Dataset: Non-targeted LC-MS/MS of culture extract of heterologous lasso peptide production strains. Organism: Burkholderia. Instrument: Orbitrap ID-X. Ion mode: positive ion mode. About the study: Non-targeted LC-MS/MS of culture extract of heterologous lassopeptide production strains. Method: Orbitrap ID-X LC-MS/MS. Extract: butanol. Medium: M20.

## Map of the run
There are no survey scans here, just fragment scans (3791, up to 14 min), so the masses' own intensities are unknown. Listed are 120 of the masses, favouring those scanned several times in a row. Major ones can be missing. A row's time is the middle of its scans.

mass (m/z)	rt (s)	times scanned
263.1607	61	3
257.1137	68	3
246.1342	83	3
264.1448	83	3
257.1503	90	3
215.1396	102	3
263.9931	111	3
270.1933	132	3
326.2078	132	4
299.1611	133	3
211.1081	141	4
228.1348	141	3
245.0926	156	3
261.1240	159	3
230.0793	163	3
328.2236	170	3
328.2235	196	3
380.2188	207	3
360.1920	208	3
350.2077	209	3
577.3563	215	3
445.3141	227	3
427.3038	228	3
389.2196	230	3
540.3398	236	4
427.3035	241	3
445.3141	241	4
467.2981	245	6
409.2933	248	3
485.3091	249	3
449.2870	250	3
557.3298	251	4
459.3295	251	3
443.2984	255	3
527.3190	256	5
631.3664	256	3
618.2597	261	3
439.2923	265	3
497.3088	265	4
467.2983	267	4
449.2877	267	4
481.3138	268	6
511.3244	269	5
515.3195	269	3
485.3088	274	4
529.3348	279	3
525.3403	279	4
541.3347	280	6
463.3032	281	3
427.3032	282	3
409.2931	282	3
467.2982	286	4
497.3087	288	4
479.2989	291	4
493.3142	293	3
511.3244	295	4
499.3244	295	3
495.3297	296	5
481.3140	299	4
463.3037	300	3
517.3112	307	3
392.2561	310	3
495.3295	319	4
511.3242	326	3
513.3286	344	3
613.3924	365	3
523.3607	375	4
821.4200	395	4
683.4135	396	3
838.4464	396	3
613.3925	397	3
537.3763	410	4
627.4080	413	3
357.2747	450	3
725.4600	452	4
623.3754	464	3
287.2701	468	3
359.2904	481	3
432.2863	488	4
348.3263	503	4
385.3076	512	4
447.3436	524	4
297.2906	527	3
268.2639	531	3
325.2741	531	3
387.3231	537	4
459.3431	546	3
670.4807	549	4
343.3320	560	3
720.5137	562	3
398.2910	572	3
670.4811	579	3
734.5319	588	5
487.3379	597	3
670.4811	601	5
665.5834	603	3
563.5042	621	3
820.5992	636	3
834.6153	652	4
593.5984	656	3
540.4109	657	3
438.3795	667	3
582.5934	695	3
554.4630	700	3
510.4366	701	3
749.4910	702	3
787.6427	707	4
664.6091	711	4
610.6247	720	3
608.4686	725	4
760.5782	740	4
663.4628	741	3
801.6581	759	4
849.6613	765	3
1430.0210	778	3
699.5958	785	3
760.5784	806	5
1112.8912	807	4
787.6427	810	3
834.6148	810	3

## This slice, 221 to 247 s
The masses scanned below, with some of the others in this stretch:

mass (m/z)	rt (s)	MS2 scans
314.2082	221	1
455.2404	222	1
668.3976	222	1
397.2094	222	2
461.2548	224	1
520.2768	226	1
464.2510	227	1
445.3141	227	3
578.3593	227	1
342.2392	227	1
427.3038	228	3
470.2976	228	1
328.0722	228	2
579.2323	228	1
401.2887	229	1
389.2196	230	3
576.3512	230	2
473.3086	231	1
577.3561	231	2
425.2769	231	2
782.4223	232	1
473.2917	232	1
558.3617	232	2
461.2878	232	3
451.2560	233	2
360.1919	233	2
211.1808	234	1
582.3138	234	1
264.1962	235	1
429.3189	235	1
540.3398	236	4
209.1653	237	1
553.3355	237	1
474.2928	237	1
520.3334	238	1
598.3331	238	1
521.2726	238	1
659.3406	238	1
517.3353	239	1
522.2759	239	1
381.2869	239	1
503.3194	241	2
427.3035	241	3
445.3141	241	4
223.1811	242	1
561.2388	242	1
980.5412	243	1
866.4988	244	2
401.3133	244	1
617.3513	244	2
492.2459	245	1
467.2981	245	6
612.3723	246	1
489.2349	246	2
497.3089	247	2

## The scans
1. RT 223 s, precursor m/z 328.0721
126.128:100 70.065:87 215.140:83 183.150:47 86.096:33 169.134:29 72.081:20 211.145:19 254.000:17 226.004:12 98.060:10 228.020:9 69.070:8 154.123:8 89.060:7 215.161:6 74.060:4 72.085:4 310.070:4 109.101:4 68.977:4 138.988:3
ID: Fragments with one fitting formula: 126.128 C8H16N+, 98.060 C5H8NO+, 89.060 C4H9O2+, 86.096 C5H12N+, 72.081 C4H10N+, 70.065 C4H8N+, 69.070 C5H9+. Commonly read as 86.096 (leucine or isoleucine immonium), 70.065 (proline immonium), though other structures fit. Formula: undetermined. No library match.

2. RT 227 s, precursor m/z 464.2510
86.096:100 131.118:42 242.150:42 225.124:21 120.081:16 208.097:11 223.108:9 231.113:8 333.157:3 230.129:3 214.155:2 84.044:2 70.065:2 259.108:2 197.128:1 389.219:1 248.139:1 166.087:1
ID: C22H34N5O6+; most likely C22H33N5O6 as [M+H]+. No structure assigned. Likely class: Polypeptides.
Annotated peaks: 86.096 C5H12N+; 120.081 C8H10N+; 131.118 C6H15N2O+; 208.097 C11H14NO3+; 223.108 C11H15N2O3+; 225.124 C11H17N2O3+; 231.113 C13H15N2O2+; 242.150 C11H20N3O3+
Candidates for C22H33N5O6 [M+H]+, with the chance of each: CC(C)CC(N)C(=O)NC(CCC(N)=O)C(=O)NCC(=O)NC(Cc1ccccc1)C(=O)O (in silico), p=13%; CCC(C)C(N)C(=O)NC(CCC(N)=O)C(=O)NCC(=O)NC(Cc1ccccc1)C(=O)O (in silico), p=4%; other, p=83%

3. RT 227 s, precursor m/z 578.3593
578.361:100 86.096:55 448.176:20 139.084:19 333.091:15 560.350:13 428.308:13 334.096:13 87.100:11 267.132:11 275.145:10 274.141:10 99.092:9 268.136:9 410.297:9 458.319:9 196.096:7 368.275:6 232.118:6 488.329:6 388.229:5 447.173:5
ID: Fragments with one fitting formula: 99.092 C5H11N2+, 86.096 C5H12N+. Commonly read as 86.096 (leucine or isoleucine immonium), though other structures fit. Formula: undetermined. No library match.

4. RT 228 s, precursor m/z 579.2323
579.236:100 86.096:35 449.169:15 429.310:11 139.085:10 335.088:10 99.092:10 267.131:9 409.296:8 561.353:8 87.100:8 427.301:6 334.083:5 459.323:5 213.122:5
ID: Fragments with one fitting formula: 99.092 C5H11N2+, 86.096 C5H12N+. Commonly read as 86.096 (leucine or isoleucine immonium), though other structures fit. Formula: undetermined. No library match.

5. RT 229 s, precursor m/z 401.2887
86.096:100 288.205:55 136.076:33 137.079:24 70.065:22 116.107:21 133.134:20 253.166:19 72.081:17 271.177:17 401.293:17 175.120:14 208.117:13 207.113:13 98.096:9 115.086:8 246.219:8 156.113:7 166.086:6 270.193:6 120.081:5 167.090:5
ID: Fragments with one fitting formula: 156.113 C7H14N3O+, 136.076 C8H10NO+, 133.134 C6H17N2O+, 120.081 C8H10N+, 116.107 C6H14NO+, 115.086 C5H11N2O+, 98.096 C6H12N+, 86.096 C5H12N+, 72.081 C4H10N+, 70.065 C4H8N+. Commonly read as 136.076 (tyrosine immonium), 86.096 (leucine or isoleucine immonium), 70.065 (proline immonium), though other structures fit. Formula: undetermined. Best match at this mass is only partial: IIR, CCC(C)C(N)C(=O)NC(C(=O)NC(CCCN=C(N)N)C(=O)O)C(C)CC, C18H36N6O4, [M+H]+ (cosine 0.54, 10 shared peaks). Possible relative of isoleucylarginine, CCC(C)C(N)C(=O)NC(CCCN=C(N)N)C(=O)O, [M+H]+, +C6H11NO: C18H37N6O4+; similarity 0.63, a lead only.

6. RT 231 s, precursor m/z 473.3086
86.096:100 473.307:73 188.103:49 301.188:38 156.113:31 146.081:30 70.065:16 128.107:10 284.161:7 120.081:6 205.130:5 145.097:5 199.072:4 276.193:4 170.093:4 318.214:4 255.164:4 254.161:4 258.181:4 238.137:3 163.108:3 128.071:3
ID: C21H41N6O6+; most likely C21H40N6O6 as [M+H]+. No structure assigned.
Annotated peaks: 70.065 C4H8N+; 86.096 C5H12N+; 120.081 C8H10N+; 128.107 C7H14NO+; 145.097 C6H13N2O2+; 146.081 C6H12NO3+; 156.113 C7H14N3O+; 188.103 C7H14N3O3+; 199.072 C8H11N2O4+; 205.130 C7H17N4O3+; 284.161 C13H22N3O4+; 301.188 C13H25N4O4+; 473.307 C21H41N6O6+ (precursor)

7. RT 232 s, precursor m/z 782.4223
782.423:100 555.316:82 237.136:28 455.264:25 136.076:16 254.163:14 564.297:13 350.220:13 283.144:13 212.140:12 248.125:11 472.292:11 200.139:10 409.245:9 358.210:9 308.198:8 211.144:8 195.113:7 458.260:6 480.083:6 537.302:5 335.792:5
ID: Fragments with one fitting formula: 136.076 C8H10NO+. Commonly read as 136.076 (tyrosine immonium), though other structures fit. Formula: undetermined. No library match.

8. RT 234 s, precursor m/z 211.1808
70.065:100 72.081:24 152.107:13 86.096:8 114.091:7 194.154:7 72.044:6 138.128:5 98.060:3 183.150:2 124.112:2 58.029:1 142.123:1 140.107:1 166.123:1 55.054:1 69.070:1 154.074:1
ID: C12H23N2O+; most likely C12H22N2O as [M+H]+. No structure assigned. Likely class: Carboxylic acids and derivatives.
Annotated peaks: 70.065 C4H8N+; 72.044 C3H6NO+; 72.081 C4H10N+; 86.096 C5H12N+; 114.091 C6H12NO+ loss of C6H11N; 138.128 C9H16N+ loss of C3H7NO; 152.107 C9H14NO+ loss of C3H9N; 194.154 C12H20NO+ loss of NH3

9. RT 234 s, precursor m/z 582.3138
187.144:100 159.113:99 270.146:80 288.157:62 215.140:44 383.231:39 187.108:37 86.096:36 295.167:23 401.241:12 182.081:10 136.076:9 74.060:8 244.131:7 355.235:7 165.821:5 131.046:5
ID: C27H44N5O9+; most likely C27H43N5O9 as [M+H]+. No structure assigned. Likely class: Carboxylic acids and derivatives.
Annotated peaks: 74.060 C3H8NO+; 86.096 C5H12N+; 136.076 C8H10NO+; 159.113 C7H15N2O2+; 182.081 C9H12NO3+; 187.108 C8H15N2O3+; 187.144 C9H19N2O2+; 215.140 C10H19N2O3+; 295.167 C18H21N3O+•; 355.235 C17H31N4O4+

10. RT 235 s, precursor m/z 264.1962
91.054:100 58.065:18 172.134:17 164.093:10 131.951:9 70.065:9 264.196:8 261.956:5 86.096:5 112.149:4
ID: C16H26NO2+; most likely C16H26NO2 as [M]+. No structure assigned. Likely class: Benzene and substituted derivatives.
Annotated peaks: 58.065 C3H8N+; 70.065 C4H8N+; 86.096 C5H12N+; 91.054 C7H7+; 172.134 C9H18NO2+ loss of C7H8; 264.196 C16H26NO2+ (precursor)
Candidates for C16H26NO2 [M]+, with the chance of each: C[N+](C)(CCCCCCC(=O)O)Cc1ccccc1 (in silico), p=18%; other, p=82%

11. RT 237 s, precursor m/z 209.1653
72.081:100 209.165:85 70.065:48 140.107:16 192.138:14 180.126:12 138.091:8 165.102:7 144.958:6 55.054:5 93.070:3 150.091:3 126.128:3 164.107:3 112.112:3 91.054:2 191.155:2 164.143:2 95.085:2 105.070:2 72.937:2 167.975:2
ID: C12H21N2O+; most likely C12H20N2O as [M+H]+. No structure assigned.
Annotated peaks: 55.054 C4H7+; 70.065 C4H8N+; 72.081 C4H10N+; 138.091 C8H12NO+ loss of C4H9N; 140.107 C8H14NO+ loss of C4H7N; 165.102 C9H13N2O+ loss of C3H8; 180.126 C10H16N2O+•; 192.138 C12H18NO+ loss of NH3; 209.165 C12H21N2O+ (precursor)

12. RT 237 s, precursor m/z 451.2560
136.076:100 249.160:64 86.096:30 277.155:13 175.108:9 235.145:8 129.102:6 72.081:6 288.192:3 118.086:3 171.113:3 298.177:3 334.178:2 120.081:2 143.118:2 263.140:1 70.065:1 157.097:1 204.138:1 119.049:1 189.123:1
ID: C22H35N4O6+; most likely C22H34N4O6 as [M+H]+. No structure assigned. Likely class: Polypeptides.
Annotated peaks: 72.081 C4H10N+; 86.096 C5H12N+; 129.102 C6H13N2O+; 136.076 C8H10NO+; 175.108 C7H15N2O3+; 235.145 C13H19N2O2+; 249.160 C14H21N2O2+; 277.155 C15H21N2O3+
Candidates for C22H34N4O6 [M+H]+, with the chance of each: CC(C)CC(NC(=O)C(N)Cc1ccc(O)cc1)C(=O)NCC(=O)NC(C(=O)O)C(C)C (in silico), p=8%; CCC(C)C(NC(=O)C(N)Cc1ccc(O)cc1)C(=O)NCC(=O)NC(C(=O)O)C(C)C (in silico), p=4%; other, p=88%

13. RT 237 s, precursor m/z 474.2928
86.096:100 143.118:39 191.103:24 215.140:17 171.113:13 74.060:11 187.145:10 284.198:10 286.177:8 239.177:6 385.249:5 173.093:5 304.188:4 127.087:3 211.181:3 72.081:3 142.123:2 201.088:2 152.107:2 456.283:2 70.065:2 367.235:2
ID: C21H40N5O7+; most likely C21H39N5O7 as [M+H]+. No structure assigned.
Annotated peaks: 74.060 C3H8NO+; 86.096 C5H12N+; 143.118 C7H15N2O+; 171.113 C8H15N2O2+; 173.093 C7H13N2O3+; 187.145 C9H19N2O2+; 191.103 C7H15N2O4+

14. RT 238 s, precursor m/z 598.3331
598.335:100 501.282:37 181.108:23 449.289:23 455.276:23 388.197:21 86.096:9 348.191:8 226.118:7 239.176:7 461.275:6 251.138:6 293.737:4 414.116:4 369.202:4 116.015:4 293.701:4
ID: Ion formula probably C28H45N7NaO6+.
Annotated peaks: 86.096 C5H12N+; 181.108 C8H13N4O+; 226.118 C10H16N3O3+; 251.138 C13H19N2O3+; 598.335 C28H45N7NaO6+ (precursor)
Candidates for C28H45N7O6 [M+Na]+, with the chance of each: CC(C)CC(NC(=O)C1CCCN1C(=O)C(CC(C)C)NC(=O)C(N)Cc1cnc[nH]1)C(=O)N1CCCC1C(=O)O, p=16%; other, p=84%

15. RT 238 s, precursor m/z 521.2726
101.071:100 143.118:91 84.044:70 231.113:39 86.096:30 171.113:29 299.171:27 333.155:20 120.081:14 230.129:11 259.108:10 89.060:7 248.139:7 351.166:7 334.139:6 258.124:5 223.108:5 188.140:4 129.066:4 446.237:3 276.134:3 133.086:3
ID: C24H37N6O7+; most likely C24H36N6O7 as [M+H]+. No structure assigned. Likely class: Polypeptides.
Annotated peaks: 84.044 C4H6NO+; 86.096 C5H12N+; 101.071 C4H9N2O+; 120.081 C8H10N+; 143.118 C7H15N2O+; 171.113 C8H15N2O2+; 188.140 C8H18N3O2+; 223.108 C11H15N2O3+; 230.129 C13H16N3O+; 231.113 C13H15N2O2+; 248.139 C13H18N3O2+; 258.124 C14H16N3O2+; 259.108 C14H15N2O3+; 299.171 C13H23N4O4+; 333.155 C16H21N4O4+; 334.139 C16H20N3O5+; 351.166 C16H23N4O5+

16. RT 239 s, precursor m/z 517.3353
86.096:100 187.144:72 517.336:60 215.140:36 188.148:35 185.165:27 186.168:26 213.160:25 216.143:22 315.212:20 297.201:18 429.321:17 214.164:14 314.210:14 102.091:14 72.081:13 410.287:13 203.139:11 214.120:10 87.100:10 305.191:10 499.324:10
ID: Fragments with one fitting formula: 102.091 C5H12NO+, 86.096 C5H12N+, 72.081 C4H10N+. Commonly read as 86.096 (leucine or isoleucine immonium), though other structures fit. Formula: undetermined. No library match.

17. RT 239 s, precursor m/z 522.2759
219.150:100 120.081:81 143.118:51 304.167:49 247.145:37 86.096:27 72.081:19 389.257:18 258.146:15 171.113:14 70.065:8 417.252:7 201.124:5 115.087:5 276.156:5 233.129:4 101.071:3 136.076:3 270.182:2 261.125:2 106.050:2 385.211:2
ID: C24H37N6O7+; most likely C24H36N6O7 as [M+H]+. No structure assigned. Likely class: Polypeptides. What was isolated is the M+1 isotope of that ion.

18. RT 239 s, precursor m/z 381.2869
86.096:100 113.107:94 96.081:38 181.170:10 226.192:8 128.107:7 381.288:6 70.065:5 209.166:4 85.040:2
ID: Ion formula probably C20H37N4O3+. Likely class: Carboxylic acids and derivatives.
Annotated peaks: 70.065 C4H8N+; 86.096 C5H12N+; 96.081 C6H10N+; 113.107 C6H13N2+; 128.107 C7H14NO+; 181.170 C11H21N2+; 381.288 C20H37N4O3+ (precursor)
Candidates, with the chance of each: CC(=O)NC(CC(C)C)C(=O)NC(CC(C)C)C(=O)NC1C=NCCCC1 as [M+H]+, p=17%; CC(=O)NC(CC(C)C)C(=O)NC(CC(C)C)C(=O)NC(C=O)CCCCN as [M+H-H2O]+, p=8%; CCC(C)C(NC(C)=O)C(=O)NC(CC(C)C)C(=O)NC1C=NCCCC1 as [M+H]+, p=4%; other, p=71%

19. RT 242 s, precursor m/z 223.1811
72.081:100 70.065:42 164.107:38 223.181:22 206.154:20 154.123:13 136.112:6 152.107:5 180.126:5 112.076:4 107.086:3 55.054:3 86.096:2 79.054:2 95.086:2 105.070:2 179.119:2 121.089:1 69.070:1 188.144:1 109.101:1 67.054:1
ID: C13H23N2O+; most likely C13H22N2O as [M+H]+. No structure assigned.
Annotated peaks: 70.065 C4H8N+; 72.081 C4H10N+; 112.076 C6H10NO+; 136.112 C9H14N+ loss of C4H9NO; 152.107 C9H14NO+ loss of C4H9N; 154.123 C9H16NO+ loss of C4H7N; 164.107 C10H14NO+ loss of C3H9N; 206.154 C13H20NO+ loss of NH3; 223.181 C13H23N2O+ (precursor)

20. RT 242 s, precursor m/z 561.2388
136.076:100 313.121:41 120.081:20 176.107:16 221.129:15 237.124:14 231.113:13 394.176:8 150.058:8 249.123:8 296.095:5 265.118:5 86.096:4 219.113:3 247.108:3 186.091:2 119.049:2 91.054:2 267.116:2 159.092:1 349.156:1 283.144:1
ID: C27H37N4O7S+; most likely C27H36N4O7S as [M+H]+. No structure assigned. Likely class: Polypeptides.
Annotated peaks: 120.081 C8H10N+; 136.076 C8H10NO+; 150.058 C5H12NO2S+; 176.107 C11H14NO+; 221.129 C12H17N2O2+; 231.113 C13H15N2O2+; 237.124 C12H17N2O3+; 249.123 C13H17N2O3+; 265.118 C13H17N2O4+; 296.095 C14H18NO4S+; 313.121 C14H21N2O4S+; 394.176 C22H24N3O4+
Candidates for C27H36N4O7S [M+H]+, with the chance of each: CSCCC(NC(=O)C(Cc1ccc(O)cc1)NC(=O)C(NC(=O)C(N)Cc1ccccc1)C(C)O)C(=O)O (in silico), p=18%; other, p=82%

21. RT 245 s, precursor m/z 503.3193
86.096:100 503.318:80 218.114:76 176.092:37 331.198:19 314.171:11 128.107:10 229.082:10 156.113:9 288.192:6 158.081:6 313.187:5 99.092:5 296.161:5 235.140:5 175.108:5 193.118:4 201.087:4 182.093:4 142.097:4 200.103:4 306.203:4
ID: C22H43N6O7+; most likely C22H42N6O7 as [M+H]+. No structure assigned. Likely class: Carboxylic acids and derivatives.
Annotated peaks: 86.096 C5H12N+; 99.092 C5H11N2+; 128.107 C7H14NO+; 156.113 C7H14N3O+; 158.081 C7H12NO3+; 175.108 C7H15N2O3+; 176.092 C7H14NO4+; 182.093 C8H12N3O2+; 193.118 C7H17N2O4+; 201.087 C8H13N2O4+; 218.114 C8H16N3O4+; 229.082 C9H13N2O5+; 235.140 C8H19N4O4+; 288.192 C13H26N3O4+; 296.161 C14H22N3O4+; 313.187 C14H25N4O4+; 314.171 C14H24N3O5+; 331.198 C14H27N4O5+; 503.318 C22H43N6O7+ (precursor)

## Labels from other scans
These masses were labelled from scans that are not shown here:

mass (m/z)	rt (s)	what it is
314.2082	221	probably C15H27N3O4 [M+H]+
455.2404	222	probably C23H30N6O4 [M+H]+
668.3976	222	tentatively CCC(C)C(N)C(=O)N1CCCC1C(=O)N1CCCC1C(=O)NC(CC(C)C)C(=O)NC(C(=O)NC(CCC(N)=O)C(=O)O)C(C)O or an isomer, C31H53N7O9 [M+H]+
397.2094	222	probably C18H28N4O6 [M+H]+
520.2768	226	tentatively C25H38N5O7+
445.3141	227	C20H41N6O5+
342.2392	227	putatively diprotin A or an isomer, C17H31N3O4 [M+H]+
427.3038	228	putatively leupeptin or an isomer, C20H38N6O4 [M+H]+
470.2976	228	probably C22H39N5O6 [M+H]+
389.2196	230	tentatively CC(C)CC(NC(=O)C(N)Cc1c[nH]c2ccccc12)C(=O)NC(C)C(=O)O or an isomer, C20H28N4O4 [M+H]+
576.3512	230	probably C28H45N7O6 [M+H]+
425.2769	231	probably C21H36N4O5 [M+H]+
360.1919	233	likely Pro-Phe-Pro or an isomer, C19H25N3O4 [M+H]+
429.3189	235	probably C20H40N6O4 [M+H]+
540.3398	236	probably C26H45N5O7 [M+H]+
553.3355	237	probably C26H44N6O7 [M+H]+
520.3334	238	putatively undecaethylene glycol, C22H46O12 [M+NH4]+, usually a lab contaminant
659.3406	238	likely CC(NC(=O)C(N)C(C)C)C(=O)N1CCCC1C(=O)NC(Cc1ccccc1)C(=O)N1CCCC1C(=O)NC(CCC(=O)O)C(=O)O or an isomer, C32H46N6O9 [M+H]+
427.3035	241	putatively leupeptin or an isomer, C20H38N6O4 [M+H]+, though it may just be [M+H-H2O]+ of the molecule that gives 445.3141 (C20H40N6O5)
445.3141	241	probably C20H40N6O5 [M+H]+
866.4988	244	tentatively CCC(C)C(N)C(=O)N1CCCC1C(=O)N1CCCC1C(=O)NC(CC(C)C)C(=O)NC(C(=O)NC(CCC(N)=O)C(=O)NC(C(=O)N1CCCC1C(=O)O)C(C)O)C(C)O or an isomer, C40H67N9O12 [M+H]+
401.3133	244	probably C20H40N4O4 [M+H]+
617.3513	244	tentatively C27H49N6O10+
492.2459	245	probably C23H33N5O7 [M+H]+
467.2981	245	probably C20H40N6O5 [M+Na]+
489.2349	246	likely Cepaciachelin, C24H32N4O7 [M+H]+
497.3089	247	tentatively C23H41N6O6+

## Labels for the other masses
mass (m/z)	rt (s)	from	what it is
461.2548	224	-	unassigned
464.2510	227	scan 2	probably C22H33N5O6 [M+H]+
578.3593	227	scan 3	unassigned
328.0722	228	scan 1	unassigned
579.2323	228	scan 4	unassigned
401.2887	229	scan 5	unassigned
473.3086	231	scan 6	probably C21H40N6O6 [M+H]+
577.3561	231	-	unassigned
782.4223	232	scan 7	unassigned
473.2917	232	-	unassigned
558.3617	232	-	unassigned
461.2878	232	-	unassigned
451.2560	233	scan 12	probably C22H34N4O6 [M+H]+
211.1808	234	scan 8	probably C12H22N2O [M+H]+
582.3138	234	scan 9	probably C27H43N5O9 [M+H]+
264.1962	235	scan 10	probably C16H26NO2 [M]+
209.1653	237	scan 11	probably C12H20N2O [M+H]+
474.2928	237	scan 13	probably C21H39N5O7 [M+H]+
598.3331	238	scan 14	tentatively C28H45N7NaO6+
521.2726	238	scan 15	probably C24H36N6O7 [M+H]+
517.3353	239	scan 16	unassigned
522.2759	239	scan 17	perhaps an isotope peak of C24H37N6O7+
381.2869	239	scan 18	tentatively C20H37N4O3+
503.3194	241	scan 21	probably C22H42N6O7 [M+H]+
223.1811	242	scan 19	probably C13H22N2O [M+H]+
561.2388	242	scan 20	probably C27H36N4O7S [M+H]+
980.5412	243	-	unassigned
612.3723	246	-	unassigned